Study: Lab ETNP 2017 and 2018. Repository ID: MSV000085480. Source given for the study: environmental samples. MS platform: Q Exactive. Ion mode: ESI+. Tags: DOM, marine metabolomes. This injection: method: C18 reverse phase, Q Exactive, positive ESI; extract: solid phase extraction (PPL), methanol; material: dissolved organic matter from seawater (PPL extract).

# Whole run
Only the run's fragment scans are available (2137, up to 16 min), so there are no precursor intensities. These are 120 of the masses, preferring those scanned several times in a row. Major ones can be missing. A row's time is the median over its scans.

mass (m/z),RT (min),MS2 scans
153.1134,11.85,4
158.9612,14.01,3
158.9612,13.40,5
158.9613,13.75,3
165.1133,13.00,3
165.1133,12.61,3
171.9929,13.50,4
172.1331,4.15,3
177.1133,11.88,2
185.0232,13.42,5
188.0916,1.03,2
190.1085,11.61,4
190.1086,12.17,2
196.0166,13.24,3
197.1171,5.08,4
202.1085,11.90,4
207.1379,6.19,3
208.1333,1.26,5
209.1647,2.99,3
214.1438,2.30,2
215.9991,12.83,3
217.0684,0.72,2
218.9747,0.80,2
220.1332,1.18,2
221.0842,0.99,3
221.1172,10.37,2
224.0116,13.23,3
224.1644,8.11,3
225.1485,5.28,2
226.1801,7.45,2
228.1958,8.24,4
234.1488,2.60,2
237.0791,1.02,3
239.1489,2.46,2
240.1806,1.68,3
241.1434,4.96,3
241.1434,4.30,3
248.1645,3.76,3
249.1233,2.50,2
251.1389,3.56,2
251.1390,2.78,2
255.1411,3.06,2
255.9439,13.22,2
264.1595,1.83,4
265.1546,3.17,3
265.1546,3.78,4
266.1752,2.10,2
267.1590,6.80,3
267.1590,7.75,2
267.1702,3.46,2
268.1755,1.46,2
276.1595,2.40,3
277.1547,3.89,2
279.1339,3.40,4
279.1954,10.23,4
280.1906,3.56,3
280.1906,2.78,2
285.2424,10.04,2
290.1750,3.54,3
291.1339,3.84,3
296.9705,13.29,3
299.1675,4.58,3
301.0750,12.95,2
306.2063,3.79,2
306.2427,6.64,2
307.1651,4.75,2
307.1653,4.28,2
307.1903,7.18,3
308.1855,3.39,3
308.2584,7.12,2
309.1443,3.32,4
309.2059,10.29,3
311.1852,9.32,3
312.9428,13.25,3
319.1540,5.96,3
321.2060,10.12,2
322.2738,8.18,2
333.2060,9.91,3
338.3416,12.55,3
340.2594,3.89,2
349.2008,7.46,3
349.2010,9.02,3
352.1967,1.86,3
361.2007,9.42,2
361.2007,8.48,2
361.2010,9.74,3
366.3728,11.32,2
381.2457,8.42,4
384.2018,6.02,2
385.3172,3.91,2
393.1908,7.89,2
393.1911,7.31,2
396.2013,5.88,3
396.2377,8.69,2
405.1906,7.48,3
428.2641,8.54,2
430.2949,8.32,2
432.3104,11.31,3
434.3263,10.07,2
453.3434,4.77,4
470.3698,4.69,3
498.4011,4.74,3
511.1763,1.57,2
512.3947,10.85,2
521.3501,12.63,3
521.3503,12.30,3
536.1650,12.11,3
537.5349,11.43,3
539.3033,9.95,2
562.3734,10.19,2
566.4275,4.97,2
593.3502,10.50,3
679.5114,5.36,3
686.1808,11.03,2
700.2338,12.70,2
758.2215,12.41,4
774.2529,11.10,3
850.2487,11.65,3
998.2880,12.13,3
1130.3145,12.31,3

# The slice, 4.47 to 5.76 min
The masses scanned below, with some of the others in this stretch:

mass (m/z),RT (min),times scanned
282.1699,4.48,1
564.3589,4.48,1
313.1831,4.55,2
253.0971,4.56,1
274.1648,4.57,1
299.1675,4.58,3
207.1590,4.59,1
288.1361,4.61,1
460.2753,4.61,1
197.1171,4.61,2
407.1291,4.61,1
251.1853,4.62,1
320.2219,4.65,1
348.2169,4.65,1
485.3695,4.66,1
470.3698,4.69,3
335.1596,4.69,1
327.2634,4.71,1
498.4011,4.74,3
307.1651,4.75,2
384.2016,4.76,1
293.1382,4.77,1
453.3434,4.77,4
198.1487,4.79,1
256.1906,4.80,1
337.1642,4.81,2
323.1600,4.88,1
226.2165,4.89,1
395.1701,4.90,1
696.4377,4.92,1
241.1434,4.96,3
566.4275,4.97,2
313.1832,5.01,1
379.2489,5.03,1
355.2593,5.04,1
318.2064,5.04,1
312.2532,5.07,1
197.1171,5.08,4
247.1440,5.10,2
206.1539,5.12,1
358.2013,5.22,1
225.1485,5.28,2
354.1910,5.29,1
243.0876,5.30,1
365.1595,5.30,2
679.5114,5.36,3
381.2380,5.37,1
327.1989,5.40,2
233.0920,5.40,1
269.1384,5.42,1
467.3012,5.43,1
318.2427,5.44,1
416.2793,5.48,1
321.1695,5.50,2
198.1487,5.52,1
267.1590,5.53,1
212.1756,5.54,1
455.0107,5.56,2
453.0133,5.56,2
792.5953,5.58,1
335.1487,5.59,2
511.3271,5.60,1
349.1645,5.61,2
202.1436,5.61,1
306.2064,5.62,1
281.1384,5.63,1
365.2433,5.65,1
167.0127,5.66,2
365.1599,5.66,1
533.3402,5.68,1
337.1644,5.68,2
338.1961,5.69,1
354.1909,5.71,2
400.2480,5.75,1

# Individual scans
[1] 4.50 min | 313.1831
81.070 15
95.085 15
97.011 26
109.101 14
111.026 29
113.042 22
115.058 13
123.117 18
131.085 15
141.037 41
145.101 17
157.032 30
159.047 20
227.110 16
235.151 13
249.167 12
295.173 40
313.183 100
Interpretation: Tentative composition C17H29O3S+.
Peak assignments:
- 81.070 C6H9+
- 95.085 C7H11+
- 97.011 C5H5S+
- 109.101 C8H13+
- 111.026 C6H7S+
- 113.042 C6H9S+
- 115.058 C6H11S+ (loss of C11H18O3)
- 123.117 C9H15+ (loss of C8H14O3S)
- 131.085 C10H11+
- 141.037 C7H9OS+ (loss of C10H20O2)
- 145.101 C11H13+
- 157.032 C7H9O2S+ (loss of C10H20O)
- 159.047 C7H11O2S+ (loss of C10H18O)
- 227.110 C12H19O2S+ (loss of C5H10O)
- 235.151 C15H23S+ (loss of C2H6O3)
- 249.167 C16H25S+ (loss of CH2O2 + H2O)
- 295.173 C17H27O2S+ (loss of H2O)
- 313.183 precursor

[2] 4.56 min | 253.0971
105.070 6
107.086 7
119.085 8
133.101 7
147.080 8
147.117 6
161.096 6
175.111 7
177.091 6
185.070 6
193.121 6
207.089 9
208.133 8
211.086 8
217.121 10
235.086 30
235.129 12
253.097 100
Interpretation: The ion is C15H13N2O2+. A better scan would help confirm this.

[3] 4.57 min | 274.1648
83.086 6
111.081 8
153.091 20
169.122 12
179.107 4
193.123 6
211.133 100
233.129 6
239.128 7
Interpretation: Likely formula C13H20O5 ([M+NH4]+, ion C13H24NO5+).
Peak assignments:
- 83.086 C6H11+ (loss of C7H13NO5)
- 111.081 C7H11O+ (loss of C6H13NO4)
- 153.091 C9H13O2+ (loss of C4H11NO3)
- 169.122 C10H17O2+ (loss of C3H7NO3)
- 193.123 C12H17O2+
- 211.133 C12H19O3+ (loss of CH5NO2)
- 239.128 C13H19O4+ (loss of H2O + NH3)

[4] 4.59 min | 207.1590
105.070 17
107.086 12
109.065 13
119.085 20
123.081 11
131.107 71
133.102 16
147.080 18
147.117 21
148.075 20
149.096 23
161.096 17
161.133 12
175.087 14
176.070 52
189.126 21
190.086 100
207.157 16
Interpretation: Tentative composition C10H23O4+.

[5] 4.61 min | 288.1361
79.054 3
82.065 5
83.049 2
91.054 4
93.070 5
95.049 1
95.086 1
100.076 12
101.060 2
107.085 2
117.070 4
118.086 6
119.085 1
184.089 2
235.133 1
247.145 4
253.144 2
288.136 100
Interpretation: Formula candidates: C14H23ClNO3+, score 0.19. Low-mass fragments fit 119.085 C9H11+, 118.086 C5H12NO2+, 117.070 C9H9+, 107.085 C8H11+, 101.060 C5H9O2+, 100.076 C5H10NO+, 95.086 C7H11+, 95.049 C6H7O+, 93.070 C7H9+, 91.054 C7H7+, 83.049 C5H7O+, 82.065 C5H8N+, 79.054 C6H7+. Commonly read as 91.054 (benzyl or tropylium), though other structures fit.

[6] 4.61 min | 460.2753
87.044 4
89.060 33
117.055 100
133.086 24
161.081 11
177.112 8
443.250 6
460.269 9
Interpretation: [M+NH4]+ of C19H38O11, probably COC(=O)COCCOCCOCCOCCOCCOCCOCCOCCO. Class: Carboxylic acids and derivatives.
Ranked candidates for C19H38O11 [M+NH4]+:
- COC(=O)COCCOCCOCCOCCOCCOCCOCCOCCO 0.73
- O=C(O)CCOCCOCCOCCOCCOCCOCCOCCOCCO 0.05
- none of these 0.22
Peak assignments:
- 89.060 C4H9O2+ (piece *CCOCCO)
- 117.055 C5H9O3+
- 133.086 C6H13O3+ (piece *CCOCCOCCO)
- 161.081 C7H13O4+
- 177.112 C8H17O4+ (piece *CCOCCOCCOCCO)
- 443.250 C19H39O11+ (loss of NH3)

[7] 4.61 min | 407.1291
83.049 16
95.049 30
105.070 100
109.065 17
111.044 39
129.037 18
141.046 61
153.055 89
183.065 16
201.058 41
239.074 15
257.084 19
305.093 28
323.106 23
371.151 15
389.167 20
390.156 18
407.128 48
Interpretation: Probably not a sample metabolite as such: calcium adduct ion, CaC15H29NO7S+.

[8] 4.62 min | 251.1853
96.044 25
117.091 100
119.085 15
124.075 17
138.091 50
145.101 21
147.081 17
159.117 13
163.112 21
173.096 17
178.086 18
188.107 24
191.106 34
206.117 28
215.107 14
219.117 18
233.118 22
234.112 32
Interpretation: Low-mass fragments fit 138.091 C8H12NO+, 124.075 C7H10NO+, 117.091 C6H13O2+, 96.044 C5H6NO+.

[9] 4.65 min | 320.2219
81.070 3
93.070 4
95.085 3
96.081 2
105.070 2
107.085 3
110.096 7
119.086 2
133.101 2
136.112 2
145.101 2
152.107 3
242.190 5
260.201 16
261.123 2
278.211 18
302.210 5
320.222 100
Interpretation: The ion is C19H30NO3+.
Peak assignments:
- 81.070 C6H9+
- 93.070 C7H9+
- 95.085 C7H11+
- 96.081 C6H10N+
- 105.070 C8H9+
- 107.085 C8H11+
- 110.096 C7H12N+
- 119.086 C9H11+
- 133.101 C10H13+ (loss of C9H17NO3)
- 136.112 C9H14N+ (loss of C10H16O3)
- 145.101 C11H13+ (loss of C8H17NO3)
- 152.107 C9H14NO+ (loss of C10H16O2)
- 242.190 C17H24N+ (loss of C2H6O3)
- 260.201 C17H26NO+ (loss of C2H4O2)
- 278.211 C17H28NO2+ (loss of C2H2O)
- 320.222 precursor

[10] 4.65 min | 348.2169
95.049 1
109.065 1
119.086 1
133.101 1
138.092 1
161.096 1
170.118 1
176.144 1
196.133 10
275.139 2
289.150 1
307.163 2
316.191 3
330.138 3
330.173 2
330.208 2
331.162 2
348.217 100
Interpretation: Likely formula C20H29NO4 ([M+H]+, ion C20H30NO4+).
Peak assignments:
- 95.049 C6H7O+
- 109.065 C7H9O+
- 119.086 C9H11+
- 133.101 C10H13+
- 138.092 C8H12NO+
- 161.096 C11H13O+ (loss of C9H17NO3)
- 170.118 C9H16NO2+ (loss of C11H14O2)
- 176.144 C12H18N+ (loss of C8H12O4)
- 196.133 C11H18NO2+ (loss of C9H12O2)
- 316.191 C19H26NO3+ (loss of CH4O)
- 348.217 precursor

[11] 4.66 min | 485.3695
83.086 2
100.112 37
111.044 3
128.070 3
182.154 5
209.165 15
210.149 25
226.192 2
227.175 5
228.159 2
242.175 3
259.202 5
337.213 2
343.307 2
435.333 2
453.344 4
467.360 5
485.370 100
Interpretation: Likely formula C25H48N4O5 ([M+H]+, ion C25H49N4O5+). Class: Carboxylic acids and derivatives.
Peak assignments:
- 83.086 C6H11+
- 100.112 C6H14N+
- 111.044 C6H7O2+
- 128.070 C6H10NO2+
- 182.154 C11H20NO+
- 209.165 C12H21N2O+
- 210.149 C12H20NO2+
- 226.192 C12H24N3O+
- 227.175 C12H23N2O2+
- 228.159 C12H22NO3+
- 242.175 C13H24NO3+
- 259.202 C13H27N2O3+
- 343.307 C18H39N4O2+ (loss of C7H10O3)
- 435.333 C24H43N4O3+
- 453.344 C24H45N4O4+ (loss of CH4O)
- 467.360 C25H47N4O4+ (loss of H2O)
- 485.370 precursor

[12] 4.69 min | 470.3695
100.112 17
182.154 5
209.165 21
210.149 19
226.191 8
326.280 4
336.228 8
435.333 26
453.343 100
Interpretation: [M+NH4]+ of C24H44N4O4; best candidate, uncertain: O=C1CCCCC(=O)NCCCCCCNC(=O)CCCCC(=O)NCCCCCCN1. Class: Lactams.
Ranked candidates for C24H44N4O4 [M+NH4]+:
- O=C1CCCCC(=O)NCCCCCCNC(=O)CCCCC(=O)NCCCCCCN1 0.68
- none of these 0.32
Peak assignments:
- 100.112 C6H14N+
- 182.154 C11H20NO+
- 209.165 C12H21N2O+
- 210.149 C12H20NO2+
- 226.191 C12H24N3O+
- 326.280 C18H36N3O2+ (loss of C6H12N2O2)
- 435.333 C24H43N4O3+ (loss of H2O + NH3)
- 453.343 C24H45N4O4+ (loss of NH3)

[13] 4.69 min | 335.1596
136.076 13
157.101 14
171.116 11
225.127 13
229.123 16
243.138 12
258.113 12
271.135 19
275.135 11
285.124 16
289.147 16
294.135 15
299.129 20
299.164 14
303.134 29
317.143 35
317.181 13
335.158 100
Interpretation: Precursor loses CH4O to 303.134. Low-mass fragments fit 171.116 C13H15+, 157.101 C12H13+, 136.076 C8H10NO+. Commonly read as 136.076 (tyrosine immonium), though other structures fit.

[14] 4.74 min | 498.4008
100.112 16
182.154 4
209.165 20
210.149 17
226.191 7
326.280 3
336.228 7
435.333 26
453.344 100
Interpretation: Tentative composition C25H56NO8+. The call may need more than this one scan.
Ranked candidates for C25H52O8 [M+NH4]+:
- CCCCCCCCCCCOCCOCCOCCOCCOCCOCCOCCO 0.35
- none of these 0.65
Peak assignments:
- 182.154 C11H20NO+
- 210.149 C12H20NO2+
- 435.333 C23H47O7+
- 453.344 C23H49O8+ (loss of C2H7N)

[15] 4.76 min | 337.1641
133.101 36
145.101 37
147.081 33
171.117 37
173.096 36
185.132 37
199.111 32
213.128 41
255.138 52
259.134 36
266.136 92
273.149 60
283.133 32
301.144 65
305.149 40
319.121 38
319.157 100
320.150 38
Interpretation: Precursor loses 2 H2O to 301.144, 3 H2O to 283.133. Low-mass fragments fit 171.117 C13H15+, 145.101 C11H13+, 133.101 C10H13+.

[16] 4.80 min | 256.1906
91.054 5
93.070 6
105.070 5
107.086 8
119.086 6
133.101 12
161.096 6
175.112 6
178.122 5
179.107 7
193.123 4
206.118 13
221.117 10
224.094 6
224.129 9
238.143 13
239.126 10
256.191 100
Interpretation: Tentative composition C14H26NO3+.
Peak assignments:
- 91.054 C7H7+
- 93.070 C7H9+ (loss of C7H17NO3)
- 105.070 C8H9+
- 107.086 C8H11+ (loss of C6H15NO3)
- 119.086 C9H11+
- 133.101 C10H13+
- 161.096 C11H13O+
- 175.112 C12H15O+
- 178.122 C11H16NO+
- 179.107 C11H15O2+
- 193.123 C12H17O2+
- 256.191 precursor

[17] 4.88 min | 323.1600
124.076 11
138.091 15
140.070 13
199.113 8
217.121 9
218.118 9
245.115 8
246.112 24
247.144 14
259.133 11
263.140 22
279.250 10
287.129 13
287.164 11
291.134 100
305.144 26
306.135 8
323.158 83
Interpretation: Formula candidates: C16H23N2O5+, score 0.52. The first would be C16H22N2O5 as [M+H]+. If C16H23N2O5+: fragments: 291.134 C15H19N2O4+, 263.140 C14H19N2O3+, 247.144 C14H19N2O2+, 246.112 C14H16NO3+, 218.118 C13H16NO2+, 140.070 C7H10NO2+, 138.091 C8H12NO+, 124.076 C7H10NO+. Precursor loses CH4O to 291.134, C2H4O2 to 263.140.

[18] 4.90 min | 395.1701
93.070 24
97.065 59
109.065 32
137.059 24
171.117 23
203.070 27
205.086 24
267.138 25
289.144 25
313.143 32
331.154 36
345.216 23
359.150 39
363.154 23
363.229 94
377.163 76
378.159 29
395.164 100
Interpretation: Precursor loses 2 H2O to 359.150, CH2O2 + H2O to 331.154. Low-mass fragments fit 171.117 C13H15+, 109.065 C7H9O+, 97.065 C6H9O+, 93.070 C7H9+.

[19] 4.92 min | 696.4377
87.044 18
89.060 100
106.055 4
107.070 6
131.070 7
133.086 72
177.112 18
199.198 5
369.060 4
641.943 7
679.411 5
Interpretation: [M+NH4]+ of C30H62O16, probably HO-PEG15-OH, OCCOCCOCCOCCOCCOCCOCCOCCOCCOCCOCCOCCOCCOCCOCCO. Class: Organooxygen compounds.
Ranked candidates for C30H62O16 [M+NH4]+:
- HO-PEG15-OH, OCCOCCOCCOCCOCCOCCOCCOCCOCCOCCOCCOCCOCCOCCOCCO 0.89
- none of these 0.11
Peak assignments:
- 87.044 C4H7O2+
- 89.060 C4H9O2+ (piece *CCOCCO)
- 107.070 C4H11O3+ (piece *OCCOCCO)
- 131.070 C6H11O3+
- 133.086 C6H13O3+ (piece *CCOCCOCCO)
- 177.112 C8H17O4+ (piece *CCOCCOCCOCCO)
- 679.411 C30H63O16+ (loss of NH3)

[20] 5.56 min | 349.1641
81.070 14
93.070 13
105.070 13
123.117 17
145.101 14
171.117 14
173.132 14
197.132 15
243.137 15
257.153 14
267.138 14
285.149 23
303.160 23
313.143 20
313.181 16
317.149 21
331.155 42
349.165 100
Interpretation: Likely formula C19H24O6 ([M+H]+, ion C19H25O6+).
Ranked candidates for C19H24O6 [M+H]+:
- C=C(C)C1CC=C2C(=O)OC(CC3(C)CC(=O)C(CC(=O)C1)O3)C2O 0.08
- Abyssomicin I, CC1CCC(=O)C2=C3OC4(C)C(C)CC3(OC2=O)C(C=CC1O)C4O 0.06
- Abybetaomicin H, CC1CC(C)C(=O)C2=C3OC4C(C)CC3(OC2=O)C(CCC1=O)C4O 0.05
- Eurycomalactone, CC1=CC(=O)C(O)C2(C)C1CC(=O)C1(C)C3C(=O)OC(C3C)C(O)C12 0.04
- Abybetaomicin D, CC1CC(C)C(O)=C2C(=O)OC34CC(C)C5OC23C(CC4C5O)C1=O 0.03
- none of these 0.74
Peak assignments:
- 81.070 C6H9+
- 93.070 C7H9+
- 105.070 C8H9+
- 123.117 C9H15+
- 145.101 C11H13+
- 171.117 C13H15+ (loss of C6H10O6)
- 173.132 C13H17+ (loss of C6H8O6)
- 197.132 C15H17+ (loss of C4H8O6)
- 267.138 C18H19O2+
- 285.149 C18H21O3+ (loss of CH2O2 + H2O)
- 313.143 C19H21O4+ (loss of 2 H2O)
- 349.165 precursor

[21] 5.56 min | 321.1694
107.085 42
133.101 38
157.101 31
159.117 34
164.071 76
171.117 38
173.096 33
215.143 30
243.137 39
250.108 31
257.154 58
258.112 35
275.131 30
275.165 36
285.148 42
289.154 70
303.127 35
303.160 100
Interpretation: Precursor loses H2O to 303.160, 2 H2O to 285.148, CH2O2 to 275.165, CH2O2 + H2O to 257.154. Low-mass fragments fit 171.117 C13H15+, 159.117 C12H15+, 157.101 C12H13+, 133.101 C10H13+, 107.085 C8H11+.

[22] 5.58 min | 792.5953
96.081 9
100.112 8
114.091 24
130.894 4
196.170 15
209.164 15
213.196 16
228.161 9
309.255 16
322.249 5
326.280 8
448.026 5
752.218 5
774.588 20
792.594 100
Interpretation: Low-mass fragments fit 114.091 C6H12NO+, 96.081 C6H10N+.

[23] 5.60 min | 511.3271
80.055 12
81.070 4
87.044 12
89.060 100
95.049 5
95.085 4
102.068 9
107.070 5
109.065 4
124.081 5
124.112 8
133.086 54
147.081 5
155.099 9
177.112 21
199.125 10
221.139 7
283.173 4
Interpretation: Low-mass fragments fit 133.086 C6H13O3+, 124.112 C8H14N+, 95.049 C6H7O+, 89.060 C4H9O2+, 87.044 C4H7O2+. Commonly read as 133.086 (polyethylene glycol unit), 89.060 (polyethylene glycol unit), though other structures fit.

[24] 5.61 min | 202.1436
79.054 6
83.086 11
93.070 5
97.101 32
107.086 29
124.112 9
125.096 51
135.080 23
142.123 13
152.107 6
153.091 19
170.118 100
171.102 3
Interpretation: The ion is C10H20NO3+. Class: Fatty Acyls.
Peak assignments:
- 79.054 C6H7+
- 83.086 C6H11+ (loss of C4H9NO3)
- 93.070 C7H9+
- 97.101 C7H13+ (loss of C3H7NO3)
- 107.086 C8H11+
- 124.112 C8H14N+ (loss of C2H6O3)
- 125.096 C8H13O+ (loss of C2H7NO2)
- 135.080 C9H11O+
- 142.123 C8H16NO+ (loss of C2H4O2)
- 152.107 C9H14NO+
- 153.091 C9H13O2+
- 170.118 C9H16NO2+ (loss of CH4O)

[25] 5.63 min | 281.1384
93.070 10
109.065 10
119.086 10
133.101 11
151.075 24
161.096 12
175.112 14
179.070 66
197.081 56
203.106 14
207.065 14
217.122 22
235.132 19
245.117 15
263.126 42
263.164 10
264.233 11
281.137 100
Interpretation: Likely formula C15H20O5 ([M+H]+, ion C15H21O5+).
Peak assignments:
- 93.070 C7H9+ (loss of C8H12O5)
- 109.065 C7H9O+ (loss of C8H12O4)
- 119.086 C9H11+ (loss of C6H10O5)
- 133.101 C10H13+ (loss of C5H8O5)
- 151.075 C9H11O2+ (loss of C6H10O3)
- 161.096 C11H13O+ (loss of C4H8O4)
- 175.112 C12H15O+ (loss of C3H6O4)
- 179.070 C10H11O3+ (loss of C5H10O2)
- 197.081 C10H13O4+ (loss of C5H8O)
- 203.106 C13H15O2+ (loss of C2H6O3)
- 207.065 C11H11O4+ (loss of C4H10O)
- 217.122 C14H17O2+ (loss of CH2O2 + H2O)
- 235.132 C14H19O3+ (loss of CH2O2)
- 245.117 C15H17O3+ (loss of 2 H2O)
- 281.137 precursor

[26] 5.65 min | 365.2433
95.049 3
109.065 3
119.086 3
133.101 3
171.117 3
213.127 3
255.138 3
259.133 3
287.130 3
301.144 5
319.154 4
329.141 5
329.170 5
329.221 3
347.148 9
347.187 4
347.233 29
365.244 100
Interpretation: Tentative composition C20H33N2O4+.
Peak assignments:
- 95.049 C6H7O+
- 109.065 C7H9O+
- 119.086 C9H11+
- 133.101 C10H13+
- 171.117 C13H15+ (loss of C7H18N2O4)
- 255.138 C17H19O2+
- 347.233 C20H31N2O3+ (loss of H2O)
- 365.244 precursor

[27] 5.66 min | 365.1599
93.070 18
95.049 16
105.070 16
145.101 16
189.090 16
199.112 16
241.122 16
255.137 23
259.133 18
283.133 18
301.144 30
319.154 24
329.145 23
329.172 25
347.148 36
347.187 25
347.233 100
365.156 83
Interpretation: Likely formula C19H24O7 ([M+H]+, ion C19H25O7+).
Peak assignments:
- 93.070 C7H9+
- 95.049 C6H7O+
- 105.070 C8H9+
- 145.101 C11H13+
- 189.090 C12H13O2+ (loss of C7H12O5)
- 199.112 C14H15O+ (loss of C5H10O6)
- 241.122 C16H17O2+ (loss of C3H8O5)
- 259.133 C16H19O3+ (loss of C3H6O4)
- 283.133 C18H19O3+
- 301.144 C18H21O4+ (loss of CH2O2 + H2O)
- 319.154 C18H23O5+ (loss of CH2O2)
- 347.148 C19H23O6+ (loss of H2O)
- 365.156 precursor

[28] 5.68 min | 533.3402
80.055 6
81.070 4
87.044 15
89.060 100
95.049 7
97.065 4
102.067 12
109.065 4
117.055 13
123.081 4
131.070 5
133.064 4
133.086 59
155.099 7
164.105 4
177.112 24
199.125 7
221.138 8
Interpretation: Low-mass fragments fit 133.086 C6H13O3+, 131.070 C6H11O3+, 117.055 C5H9O3+, 95.049 C6H7O+, 89.060 C4H9O2+, 87.044 C4H7O2+. Commonly read as 133.086 (polyethylene glycol unit), 89.060 (polyethylene glycol unit), though other structures fit.

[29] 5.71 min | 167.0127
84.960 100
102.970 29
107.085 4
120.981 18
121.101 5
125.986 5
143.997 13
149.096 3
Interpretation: Reads as inorganic or metal-containing ion.

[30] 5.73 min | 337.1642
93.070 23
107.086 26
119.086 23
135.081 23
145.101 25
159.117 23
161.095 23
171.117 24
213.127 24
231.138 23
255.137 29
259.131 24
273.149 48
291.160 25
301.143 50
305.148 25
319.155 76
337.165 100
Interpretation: Likely formula C18H24O6 ([M+H]+, ion C18H25O6+).
Peak assignments:
- 93.070 C7H9+
- 107.086 C8H11+
- 119.086 C9H11+
- 135.081 C9H11O+
- 145.101 C11H13+ (loss of C7H12O6)
- 159.117 C12H15+ (loss of C6H10O6)
- 161.095 C11H13O+ (loss of C7H12O5)
- 171.117 C13H15+ (loss of C5H10O6)
- 213.127 C15H17O+ (loss of C3H8O5)
- 231.138 C15H19O2+ (loss of C3H6O4)
- 255.137 C17H19O2+
- 273.149 C17H21O3+ (loss of CH2O2 + H2O)
- 301.143 C18H21O4+ (loss of 2 H2O)
- 337.165 precursor

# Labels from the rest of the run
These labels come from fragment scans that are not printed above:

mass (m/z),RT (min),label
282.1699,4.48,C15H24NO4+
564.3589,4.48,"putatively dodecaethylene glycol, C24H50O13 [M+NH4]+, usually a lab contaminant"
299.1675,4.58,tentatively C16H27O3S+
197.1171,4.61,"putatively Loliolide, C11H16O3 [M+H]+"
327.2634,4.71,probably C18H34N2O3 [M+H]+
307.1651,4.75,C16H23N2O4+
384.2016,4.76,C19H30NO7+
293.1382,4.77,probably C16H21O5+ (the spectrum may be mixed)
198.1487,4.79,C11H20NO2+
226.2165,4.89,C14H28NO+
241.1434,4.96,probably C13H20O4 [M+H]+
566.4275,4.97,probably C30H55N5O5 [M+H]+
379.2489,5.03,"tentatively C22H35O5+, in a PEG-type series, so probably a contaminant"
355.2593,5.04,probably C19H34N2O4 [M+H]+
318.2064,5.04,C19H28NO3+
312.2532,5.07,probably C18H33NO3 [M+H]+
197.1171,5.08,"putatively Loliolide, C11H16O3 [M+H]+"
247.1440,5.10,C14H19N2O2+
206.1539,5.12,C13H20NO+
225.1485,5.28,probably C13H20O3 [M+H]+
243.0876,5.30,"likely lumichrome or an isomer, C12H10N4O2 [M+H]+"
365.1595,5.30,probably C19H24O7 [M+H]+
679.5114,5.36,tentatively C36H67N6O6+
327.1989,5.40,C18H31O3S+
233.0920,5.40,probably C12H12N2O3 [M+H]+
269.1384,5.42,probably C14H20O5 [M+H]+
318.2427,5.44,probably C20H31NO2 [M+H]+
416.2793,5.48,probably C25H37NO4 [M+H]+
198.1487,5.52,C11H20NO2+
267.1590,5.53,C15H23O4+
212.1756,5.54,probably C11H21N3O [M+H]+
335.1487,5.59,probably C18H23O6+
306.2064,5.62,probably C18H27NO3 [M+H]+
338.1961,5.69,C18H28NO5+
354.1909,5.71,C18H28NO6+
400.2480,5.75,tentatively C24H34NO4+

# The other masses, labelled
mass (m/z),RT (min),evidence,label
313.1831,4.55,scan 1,tentatively C17H29O3S+
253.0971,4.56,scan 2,probably C15H13N2O2+
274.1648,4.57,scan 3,probably C13H20O5 [M+NH4]+
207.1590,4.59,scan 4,tentatively C10H23O4+
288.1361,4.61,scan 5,unlabelled
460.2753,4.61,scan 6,"likely COC(=O)COCCOCCOCCOCCOCCOCCOCCOCCO, C19H38O11 [M+NH4]+, usually a lab contaminant"
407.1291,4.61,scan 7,probably a calcium adduct ion
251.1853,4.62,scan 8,unlabelled
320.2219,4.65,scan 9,C19H30NO3+
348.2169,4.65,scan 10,probably C20H29NO4 [M+H]+
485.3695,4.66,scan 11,probably C25H48N4O5 [M+H]+
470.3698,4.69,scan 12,"tentatively O=C1CCCCC(=O)NCCCCCCNC(=O)CCCCC(=O)NCCCCCCN1, C24H44N4O4 [M+NH4]+, usually a lab contaminant"
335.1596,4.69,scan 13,unlabelled
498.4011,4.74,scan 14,tentatively C25H56NO8+
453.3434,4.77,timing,"probably [M+H]+ of the molecule that gives 470.3698 (tentatively O=C1CCCCC(=O)NCCCCCCNC(=O)CCCCC(=O)NCCCCCCN1), usually a lab contaminant"
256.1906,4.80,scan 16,tentatively C14H26NO3+
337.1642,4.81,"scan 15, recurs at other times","unlabelled (perhaps background, or a peak's tail)"
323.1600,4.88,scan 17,unlabelled
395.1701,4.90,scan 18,unlabelled
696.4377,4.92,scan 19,"likely HO-PEG15-OH, C30H62O16 [M+NH4]+, usually a lab contaminant"
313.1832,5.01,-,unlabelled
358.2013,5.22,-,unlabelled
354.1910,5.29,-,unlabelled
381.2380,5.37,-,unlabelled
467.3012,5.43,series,"probably a PEG-type polymer or detergent, one of a series with steps of C2H4O"
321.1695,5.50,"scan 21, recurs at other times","unlabelled (perhaps background, or a peak's tail)"
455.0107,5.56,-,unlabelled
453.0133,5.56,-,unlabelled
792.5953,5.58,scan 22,unlabelled
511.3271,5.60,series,"probably a PEG-type polymer or detergent, one of a series with steps of C2H4O"
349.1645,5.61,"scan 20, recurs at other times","probably C19H24O6 [M+H]+ (perhaps background, or a peak's tail)"
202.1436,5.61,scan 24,C10H20NO3+
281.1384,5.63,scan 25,probably C15H20O5 [M+H]+
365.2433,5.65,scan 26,tentatively C20H33N2O4+
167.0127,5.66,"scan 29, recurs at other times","probably an inorganic or metal-containing ion (perhaps background, or a peak's tail)"
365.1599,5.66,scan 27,probably C19H24O7 [M+H]+
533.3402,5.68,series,"probably a PEG-type polymer or detergent, one of a series with steps of C2H4O"
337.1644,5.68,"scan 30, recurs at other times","probably C18H24O6 [M+H]+ (perhaps background, or a peak's tail)"

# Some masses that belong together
- At 4.69 min, 2 masses probably come from one molecule, tentatively O=C1CCCCC(=O)NCCCCCCNC(=O)CCCCC(=O)NCCCCCCN1 (C24H44N4O4), usually a lab contaminant: 470.3698 [M+NH4]+ and 453.3434 [M+H]+.